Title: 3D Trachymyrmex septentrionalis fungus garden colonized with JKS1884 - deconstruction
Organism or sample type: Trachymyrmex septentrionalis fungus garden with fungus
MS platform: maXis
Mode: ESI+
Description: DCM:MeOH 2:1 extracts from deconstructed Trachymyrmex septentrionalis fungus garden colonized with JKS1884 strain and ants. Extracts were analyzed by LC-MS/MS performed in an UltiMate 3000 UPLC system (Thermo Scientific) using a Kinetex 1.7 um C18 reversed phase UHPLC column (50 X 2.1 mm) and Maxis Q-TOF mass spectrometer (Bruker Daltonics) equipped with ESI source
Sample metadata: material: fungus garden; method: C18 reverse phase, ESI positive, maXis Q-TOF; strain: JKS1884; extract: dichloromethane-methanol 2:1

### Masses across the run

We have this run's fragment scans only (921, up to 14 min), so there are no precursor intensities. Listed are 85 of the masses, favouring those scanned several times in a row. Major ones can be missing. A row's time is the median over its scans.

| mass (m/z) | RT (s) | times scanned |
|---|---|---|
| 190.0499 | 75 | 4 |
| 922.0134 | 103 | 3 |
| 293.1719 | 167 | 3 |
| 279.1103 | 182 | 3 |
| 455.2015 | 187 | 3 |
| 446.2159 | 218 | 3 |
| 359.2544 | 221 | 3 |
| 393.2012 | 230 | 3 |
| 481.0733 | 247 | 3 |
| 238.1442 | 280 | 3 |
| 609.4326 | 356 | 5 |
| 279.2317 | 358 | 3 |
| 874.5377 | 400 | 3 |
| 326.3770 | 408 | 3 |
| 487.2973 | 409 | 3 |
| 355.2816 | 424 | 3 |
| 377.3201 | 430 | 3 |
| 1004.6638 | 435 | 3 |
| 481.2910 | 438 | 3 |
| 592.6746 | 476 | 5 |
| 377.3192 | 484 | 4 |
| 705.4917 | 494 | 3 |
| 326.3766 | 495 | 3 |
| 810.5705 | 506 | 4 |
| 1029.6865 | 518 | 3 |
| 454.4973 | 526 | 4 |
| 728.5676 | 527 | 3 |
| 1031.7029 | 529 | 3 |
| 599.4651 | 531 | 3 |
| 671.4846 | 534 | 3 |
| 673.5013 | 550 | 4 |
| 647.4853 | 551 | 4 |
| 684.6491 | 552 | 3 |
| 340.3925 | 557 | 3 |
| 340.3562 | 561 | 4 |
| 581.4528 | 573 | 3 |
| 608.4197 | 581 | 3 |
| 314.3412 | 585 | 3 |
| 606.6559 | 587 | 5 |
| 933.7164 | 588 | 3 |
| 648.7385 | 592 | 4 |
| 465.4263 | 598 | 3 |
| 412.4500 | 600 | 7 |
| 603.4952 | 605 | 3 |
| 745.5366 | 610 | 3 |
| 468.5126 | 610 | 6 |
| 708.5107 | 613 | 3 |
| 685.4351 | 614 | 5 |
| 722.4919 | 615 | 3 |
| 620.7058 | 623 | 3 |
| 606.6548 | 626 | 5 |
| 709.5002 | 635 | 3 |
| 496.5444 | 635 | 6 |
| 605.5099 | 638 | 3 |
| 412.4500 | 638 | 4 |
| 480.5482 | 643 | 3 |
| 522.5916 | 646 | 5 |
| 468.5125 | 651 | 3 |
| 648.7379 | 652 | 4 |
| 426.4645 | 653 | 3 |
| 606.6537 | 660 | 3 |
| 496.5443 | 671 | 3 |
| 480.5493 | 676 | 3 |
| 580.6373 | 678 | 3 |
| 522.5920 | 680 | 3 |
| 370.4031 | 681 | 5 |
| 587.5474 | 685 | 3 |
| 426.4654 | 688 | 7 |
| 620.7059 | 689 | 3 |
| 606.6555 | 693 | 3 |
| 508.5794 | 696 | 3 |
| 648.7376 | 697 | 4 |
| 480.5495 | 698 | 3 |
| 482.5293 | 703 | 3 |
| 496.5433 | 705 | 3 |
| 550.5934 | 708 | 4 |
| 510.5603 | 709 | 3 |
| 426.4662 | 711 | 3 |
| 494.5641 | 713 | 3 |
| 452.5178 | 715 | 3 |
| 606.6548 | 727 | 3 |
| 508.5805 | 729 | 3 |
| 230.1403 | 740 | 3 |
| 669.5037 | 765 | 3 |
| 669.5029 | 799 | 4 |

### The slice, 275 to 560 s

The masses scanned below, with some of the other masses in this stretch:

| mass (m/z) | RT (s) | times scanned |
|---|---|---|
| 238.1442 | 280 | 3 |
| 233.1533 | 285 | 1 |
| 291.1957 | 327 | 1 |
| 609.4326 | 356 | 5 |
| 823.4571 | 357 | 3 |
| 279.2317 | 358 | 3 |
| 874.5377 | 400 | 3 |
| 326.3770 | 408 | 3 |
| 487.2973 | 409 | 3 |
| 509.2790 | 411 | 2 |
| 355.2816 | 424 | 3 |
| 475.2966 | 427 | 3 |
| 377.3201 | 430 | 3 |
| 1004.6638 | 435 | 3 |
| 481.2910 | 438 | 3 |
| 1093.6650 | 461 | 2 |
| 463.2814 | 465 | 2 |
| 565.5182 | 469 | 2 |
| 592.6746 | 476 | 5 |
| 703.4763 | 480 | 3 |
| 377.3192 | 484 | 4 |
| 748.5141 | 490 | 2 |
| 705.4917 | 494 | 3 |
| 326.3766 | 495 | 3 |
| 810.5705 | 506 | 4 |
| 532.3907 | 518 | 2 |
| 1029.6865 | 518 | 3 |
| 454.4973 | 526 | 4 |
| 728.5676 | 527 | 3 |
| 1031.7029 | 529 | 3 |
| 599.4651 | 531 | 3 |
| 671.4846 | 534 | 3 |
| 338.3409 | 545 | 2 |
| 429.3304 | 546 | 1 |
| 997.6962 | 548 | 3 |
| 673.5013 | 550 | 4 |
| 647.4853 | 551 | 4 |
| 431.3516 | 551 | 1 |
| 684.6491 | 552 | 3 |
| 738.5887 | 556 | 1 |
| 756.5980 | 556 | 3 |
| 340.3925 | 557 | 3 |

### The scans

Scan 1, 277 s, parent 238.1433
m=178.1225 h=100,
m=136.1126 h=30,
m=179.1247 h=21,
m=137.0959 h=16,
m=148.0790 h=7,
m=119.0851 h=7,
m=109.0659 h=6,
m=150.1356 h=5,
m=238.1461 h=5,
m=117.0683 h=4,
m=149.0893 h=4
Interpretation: C13H20NO3+; most likely C13H19NO3 as [M+H]+. No structure assigned. This scan alone may not settle the call.
Peak assignments:
m/z 238.1461 C13H20NO3+ precursor
m/z 178.1225 C11H16NO+
m/z 137.0959 C9H13O+
m/z 136.1126 C9H14N+
m/z 119.0851 C9H11+
m/z 109.0659 C7H9O+

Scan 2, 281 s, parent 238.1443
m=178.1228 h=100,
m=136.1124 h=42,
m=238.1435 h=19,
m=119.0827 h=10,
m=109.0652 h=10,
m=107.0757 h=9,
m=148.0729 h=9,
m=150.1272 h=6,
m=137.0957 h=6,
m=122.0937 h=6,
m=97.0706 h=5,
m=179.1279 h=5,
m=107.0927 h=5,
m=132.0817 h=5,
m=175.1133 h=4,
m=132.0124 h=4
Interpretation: C13H20NO3+; most likely C13H19NO3 as [M+H]+. No structure assigned. This scan alone may not settle the call.
Peak assignments:
m/z 238.1435 C13H20NO3+ precursor
m/z 178.1228 C11H16NO+
m/z 150.1272 C10H16N+
m/z 137.0957 C9H13O+
m/z 136.1124 C9H14N+
m/z 132.0817 C9H10N+
m/z 109.0652 C7H9O+

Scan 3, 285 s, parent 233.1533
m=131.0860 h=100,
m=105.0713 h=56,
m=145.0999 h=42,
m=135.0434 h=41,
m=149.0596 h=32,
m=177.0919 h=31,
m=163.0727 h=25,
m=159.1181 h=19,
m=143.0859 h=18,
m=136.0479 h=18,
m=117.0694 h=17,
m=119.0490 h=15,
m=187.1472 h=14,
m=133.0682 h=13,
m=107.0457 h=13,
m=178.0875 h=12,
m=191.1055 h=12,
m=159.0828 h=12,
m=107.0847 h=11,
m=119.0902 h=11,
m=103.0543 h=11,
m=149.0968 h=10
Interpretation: The ion is C15H21O2+. This ion alone may not settle the call.
Peak assignments:
m/z 177.0919 C11H13O2+
m/z 149.0968 C10H13O+
m/z 149.0596 C9H9O2+
m/z 143.0859 C11H11+
m/z 135.0434 C8H7O2+
m/z 131.0860 C10H11+
m/z 119.0490 C8H7O+
m/z 117.0694 C9H9+
m/z 107.0847 C8H11+
m/z 103.0543 C8H7+

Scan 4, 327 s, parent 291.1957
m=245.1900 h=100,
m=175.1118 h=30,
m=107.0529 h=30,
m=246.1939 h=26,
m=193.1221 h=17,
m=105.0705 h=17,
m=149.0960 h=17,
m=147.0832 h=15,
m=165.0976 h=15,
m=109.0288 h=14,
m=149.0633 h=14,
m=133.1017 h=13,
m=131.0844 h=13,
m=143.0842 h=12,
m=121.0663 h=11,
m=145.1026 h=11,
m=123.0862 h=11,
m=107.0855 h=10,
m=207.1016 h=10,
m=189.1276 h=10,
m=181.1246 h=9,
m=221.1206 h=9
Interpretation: The ion is C18H27O3+.
Peak assignments:
m/z 245.1900 C17H25O+
m/z 207.1016 C12H15O3+
m/z 193.1221 C12H17O2+
m/z 189.1276 C13H17O+
m/z 175.1118 C12H15O+
m/z 149.0960 C10H13O+
m/z 133.1017 C10H13+
m/z 109.0288 C6H5O2+
m/z 107.0855 C8H11+
m/z 105.0705 C8H9+

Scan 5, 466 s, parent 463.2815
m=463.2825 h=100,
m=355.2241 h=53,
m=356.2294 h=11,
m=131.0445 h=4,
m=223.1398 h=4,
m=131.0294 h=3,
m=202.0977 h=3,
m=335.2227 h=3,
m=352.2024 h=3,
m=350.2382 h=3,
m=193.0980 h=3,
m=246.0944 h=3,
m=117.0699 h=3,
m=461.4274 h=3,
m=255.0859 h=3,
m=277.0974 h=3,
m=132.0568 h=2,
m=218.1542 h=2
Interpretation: C28H40NaO4+; most likely C28H40O4 as [M+Na]+. No structure assigned.
Candidates for C28H40O4 [M+Na]+, with the chance of each:
Jiangxienone, CC(C)C(C)C=CC(C)C1CCC2C(=CC(=O)OC3(C)CCC=CC3=O)C(=O)CCC21C: 0.48
other: 0.52
Peak assignments:
m/z 463.2825 C28H40NaO4+ precursor
m/z 355.2241 C21H32NaO3+
m/z 335.2227 C20H31O4+
m/z 117.0699 C9H9+

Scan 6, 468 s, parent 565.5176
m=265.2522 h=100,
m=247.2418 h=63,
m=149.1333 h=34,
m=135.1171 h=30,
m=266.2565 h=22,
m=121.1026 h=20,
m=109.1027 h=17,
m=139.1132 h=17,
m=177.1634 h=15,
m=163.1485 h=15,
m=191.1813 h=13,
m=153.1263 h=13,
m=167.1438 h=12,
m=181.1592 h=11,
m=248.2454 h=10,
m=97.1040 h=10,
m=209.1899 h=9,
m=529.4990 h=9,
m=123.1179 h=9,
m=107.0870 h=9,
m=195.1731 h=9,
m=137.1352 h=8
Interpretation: The ion is C36H69O4+. Likely class: Fatty Acyls.
Peak assignments:
m/z 529.4990 C36H65O2+
m/z 265.2522 C18H33O+
m/z 247.2418 C18H31+
m/z 209.1899 C14H25O+
m/z 181.1592 C12H21O+
m/z 177.1634 C13H21+
m/z 167.1438 C11H19O+
m/z 163.1485 C12H19+
m/z 149.1333 C11H17+
m/z 135.1171 C10H15+
m/z 123.1179 C9H15+

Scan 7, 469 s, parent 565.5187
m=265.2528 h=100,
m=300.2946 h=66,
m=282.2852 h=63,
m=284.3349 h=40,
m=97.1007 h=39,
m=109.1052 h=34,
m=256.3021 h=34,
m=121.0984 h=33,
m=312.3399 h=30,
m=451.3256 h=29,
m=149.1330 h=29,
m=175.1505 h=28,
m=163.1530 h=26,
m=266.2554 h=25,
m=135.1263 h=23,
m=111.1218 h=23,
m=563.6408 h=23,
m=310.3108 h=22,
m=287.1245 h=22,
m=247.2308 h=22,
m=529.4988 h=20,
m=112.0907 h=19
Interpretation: The ion is C36H69O4+.

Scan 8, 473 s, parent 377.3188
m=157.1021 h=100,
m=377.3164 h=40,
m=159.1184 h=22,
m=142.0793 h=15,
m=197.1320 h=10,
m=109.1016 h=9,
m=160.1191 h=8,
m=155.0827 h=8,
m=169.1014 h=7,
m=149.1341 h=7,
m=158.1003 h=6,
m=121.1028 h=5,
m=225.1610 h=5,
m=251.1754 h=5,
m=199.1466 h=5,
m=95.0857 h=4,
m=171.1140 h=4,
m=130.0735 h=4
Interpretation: Best ion formula, uncertain: C28H41+. This scan alone may not settle the call.
Peak assignments:
m/z 377.3164 C28H41+ precursor
m/z 197.1320 C15H17+
m/z 169.1014 C13H13+
m/z 157.1021 C12H13+
m/z 109.1016 C8H13+
m/z 95.0857 C7H11+

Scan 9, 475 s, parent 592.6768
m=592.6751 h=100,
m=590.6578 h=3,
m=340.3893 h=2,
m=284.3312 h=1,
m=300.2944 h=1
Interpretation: The ion is C41H86N+.

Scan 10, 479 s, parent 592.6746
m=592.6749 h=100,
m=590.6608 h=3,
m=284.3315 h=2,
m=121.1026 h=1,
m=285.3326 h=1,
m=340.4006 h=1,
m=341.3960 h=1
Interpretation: C41H86N+; most likely C41H85N as [M+H]+. No structure assigned.

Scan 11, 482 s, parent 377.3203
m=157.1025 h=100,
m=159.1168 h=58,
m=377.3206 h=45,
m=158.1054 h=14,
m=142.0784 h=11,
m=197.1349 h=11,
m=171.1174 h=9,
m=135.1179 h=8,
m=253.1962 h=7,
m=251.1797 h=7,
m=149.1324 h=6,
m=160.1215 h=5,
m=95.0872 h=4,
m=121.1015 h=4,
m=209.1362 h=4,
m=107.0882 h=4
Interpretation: The ion is C28H41+. This scan alone may not settle the call.

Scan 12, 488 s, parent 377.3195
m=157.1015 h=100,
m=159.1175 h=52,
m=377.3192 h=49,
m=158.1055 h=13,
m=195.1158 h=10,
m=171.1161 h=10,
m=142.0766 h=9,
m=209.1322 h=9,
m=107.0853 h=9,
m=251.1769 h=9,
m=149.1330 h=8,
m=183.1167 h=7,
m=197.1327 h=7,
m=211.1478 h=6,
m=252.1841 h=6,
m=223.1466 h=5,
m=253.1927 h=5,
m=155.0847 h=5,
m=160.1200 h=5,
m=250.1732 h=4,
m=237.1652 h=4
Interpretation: Best ion formula, uncertain: C28H41+.
Peak assignments:
m/z 377.3192 C28H41+ precursor
m/z 237.1652 C18H21+
m/z 211.1478 C16H19+
m/z 209.1322 C16H17+
m/z 197.1327 C15H17+
m/z 183.1167 C14H15+
m/z 159.1175 C12H15+
m/z 157.1015 C12H13+
m/z 149.1330 C11H17+
m/z 107.0853 C8H11+

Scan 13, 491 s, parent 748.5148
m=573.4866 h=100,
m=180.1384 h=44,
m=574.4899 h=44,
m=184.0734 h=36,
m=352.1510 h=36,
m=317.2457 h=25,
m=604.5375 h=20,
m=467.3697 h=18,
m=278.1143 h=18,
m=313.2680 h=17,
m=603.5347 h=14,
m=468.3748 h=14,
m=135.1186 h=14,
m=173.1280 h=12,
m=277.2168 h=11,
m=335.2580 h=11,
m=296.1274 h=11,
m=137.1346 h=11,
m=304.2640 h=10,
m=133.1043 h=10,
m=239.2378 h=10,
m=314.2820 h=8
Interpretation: Best ion formula, uncertain: C39H75NO10P+.
Peak assignments:
m/z 573.4866 C37H65O4+
m/z 352.1510 C14H27NO7P+
m/z 335.2580 C21H35O3+
m/z 304.2640 C20H34NO+
m/z 278.1143 C11H21NO5P+
m/z 277.2168 C18H29O2+
m/z 239.2378 C16H31O+
m/z 184.0734 C5H15NO4P+
m/z 180.1384 C11H18NO+

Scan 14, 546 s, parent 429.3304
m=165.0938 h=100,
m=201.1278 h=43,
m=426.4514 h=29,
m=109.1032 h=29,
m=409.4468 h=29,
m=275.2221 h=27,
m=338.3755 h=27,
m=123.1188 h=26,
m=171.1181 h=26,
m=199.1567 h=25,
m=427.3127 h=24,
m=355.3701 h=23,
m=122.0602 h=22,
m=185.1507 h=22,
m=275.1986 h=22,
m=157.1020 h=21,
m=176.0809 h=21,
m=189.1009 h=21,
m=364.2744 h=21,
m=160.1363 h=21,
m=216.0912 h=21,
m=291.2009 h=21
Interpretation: Fragments with one fitting formula: 171.1181 C13H15+, 157.1020 C12H13+. Formula: undetermined. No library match.

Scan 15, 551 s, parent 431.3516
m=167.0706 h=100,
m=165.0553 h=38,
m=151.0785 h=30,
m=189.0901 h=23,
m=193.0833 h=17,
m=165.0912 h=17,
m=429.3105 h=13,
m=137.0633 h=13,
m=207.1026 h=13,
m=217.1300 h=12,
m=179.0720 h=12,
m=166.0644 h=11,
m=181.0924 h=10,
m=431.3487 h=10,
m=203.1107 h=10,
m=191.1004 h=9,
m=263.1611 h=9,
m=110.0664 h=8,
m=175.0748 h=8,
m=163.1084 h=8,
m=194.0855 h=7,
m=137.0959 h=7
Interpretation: The ion is C28H47O3+.
Peak assignments:
m/z 431.3487 C28H47O3+ precursor
m/z 207.1026 C12H15O3+
m/z 175.0748 C11H11O2+
m/z 167.0706 C9H11O3+
m/z 165.0912 C10H13O2+
m/z 165.0553 C9H9O3+
m/z 137.0959 C9H13O+

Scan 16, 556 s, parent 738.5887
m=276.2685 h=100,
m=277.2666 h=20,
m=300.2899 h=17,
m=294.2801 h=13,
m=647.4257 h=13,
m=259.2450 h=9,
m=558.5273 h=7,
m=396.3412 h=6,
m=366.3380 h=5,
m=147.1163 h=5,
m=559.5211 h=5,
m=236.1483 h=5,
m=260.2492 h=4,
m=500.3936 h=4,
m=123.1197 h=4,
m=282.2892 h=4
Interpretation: The ion is C43H80NO8+. Likely class: Sphingolipids.
Peak assignments:
m/z 558.5273 C37H68NO2+
m/z 500.3936 C28H54NO6+
m/z 366.3380 C23H44NO2+
m/z 300.2899 C18H38NO2+
m/z 294.2801 C19H36NO+
m/z 276.2685 C19H34N+
m/z 236.1483 C10H22NO5+
m/z 147.1163 C11H15+

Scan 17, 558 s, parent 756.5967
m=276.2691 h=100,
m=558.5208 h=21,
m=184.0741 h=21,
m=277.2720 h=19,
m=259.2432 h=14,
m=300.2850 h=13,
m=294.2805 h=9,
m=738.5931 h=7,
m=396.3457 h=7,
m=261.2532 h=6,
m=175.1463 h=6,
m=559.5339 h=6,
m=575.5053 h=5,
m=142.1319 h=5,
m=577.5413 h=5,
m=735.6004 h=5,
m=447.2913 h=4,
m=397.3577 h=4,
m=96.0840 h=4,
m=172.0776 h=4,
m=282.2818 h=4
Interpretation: C43H82NO9+; most likely C43H81NO9 as [M+H]+. No structure assigned. Likely class: Sphingolipids.
Peak assignments:
m/z 738.5931 C43H80NO8+
m/z 575.5053 C37H67O4+
m/z 396.3457 C24H46NO3+
m/z 294.2805 C19H36NO+
m/z 276.2691 C19H34N+
m/z 259.2432 C19H31+

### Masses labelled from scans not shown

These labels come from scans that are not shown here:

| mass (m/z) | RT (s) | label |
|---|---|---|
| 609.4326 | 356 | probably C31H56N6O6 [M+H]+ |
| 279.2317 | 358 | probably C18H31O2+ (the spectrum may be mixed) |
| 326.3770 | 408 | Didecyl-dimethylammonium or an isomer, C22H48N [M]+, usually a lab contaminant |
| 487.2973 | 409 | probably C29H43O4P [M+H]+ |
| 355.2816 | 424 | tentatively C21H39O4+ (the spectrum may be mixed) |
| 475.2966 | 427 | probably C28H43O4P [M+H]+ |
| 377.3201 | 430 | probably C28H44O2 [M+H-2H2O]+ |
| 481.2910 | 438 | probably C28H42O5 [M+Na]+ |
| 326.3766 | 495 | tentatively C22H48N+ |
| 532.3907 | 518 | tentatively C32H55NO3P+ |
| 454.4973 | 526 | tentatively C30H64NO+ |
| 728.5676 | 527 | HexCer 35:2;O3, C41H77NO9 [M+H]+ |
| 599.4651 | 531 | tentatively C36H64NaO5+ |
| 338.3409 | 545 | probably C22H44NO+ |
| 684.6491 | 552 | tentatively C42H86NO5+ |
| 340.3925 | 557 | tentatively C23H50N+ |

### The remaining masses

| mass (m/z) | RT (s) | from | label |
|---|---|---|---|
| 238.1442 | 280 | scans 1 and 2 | probably C13H19NO3 [M+H]+ |
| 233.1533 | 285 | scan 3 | probably C15H21O2+ |
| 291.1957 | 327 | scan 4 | C18H27O3+ |
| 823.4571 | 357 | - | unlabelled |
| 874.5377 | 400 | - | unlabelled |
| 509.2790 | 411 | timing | probably [M+Na]+ of the molecule that gives 487.2973 (C29H43O4P) |
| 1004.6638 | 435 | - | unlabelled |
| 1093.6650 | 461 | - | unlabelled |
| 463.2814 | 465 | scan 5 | probably C28H40O4 [M+Na]+ |
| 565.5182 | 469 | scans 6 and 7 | C36H69O4+ |
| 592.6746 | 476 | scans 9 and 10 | probably C41H85N [M+H]+ |
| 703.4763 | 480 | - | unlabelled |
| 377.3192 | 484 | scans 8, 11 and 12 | tentatively C28H41+ |
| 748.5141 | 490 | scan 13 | tentatively C39H75NO10P+ |
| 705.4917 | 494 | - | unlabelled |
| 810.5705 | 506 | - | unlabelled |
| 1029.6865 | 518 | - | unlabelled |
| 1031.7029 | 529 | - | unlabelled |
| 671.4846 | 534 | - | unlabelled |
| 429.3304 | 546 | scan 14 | unlabelled |
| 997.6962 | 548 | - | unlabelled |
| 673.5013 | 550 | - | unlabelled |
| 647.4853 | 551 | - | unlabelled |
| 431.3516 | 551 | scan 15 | C28H47O3+ |
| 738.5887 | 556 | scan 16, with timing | probably [M+H-H2O]+ of the molecule that gives 756.5980 (C43H81NO9) |
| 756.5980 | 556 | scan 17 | probably C43H81NO9 [M+H]+ |

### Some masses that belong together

- At 409 s, 2 masses probably come from one molecule, C29H43O4P: 487.2973 [M+H]+ and 509.2790 [M+Na]+.
- At 556 s, 2 masses probably come from one molecule, C43H81NO9: 756.5980 [M+H]+ and 738.5887 [M+H-H2O]+.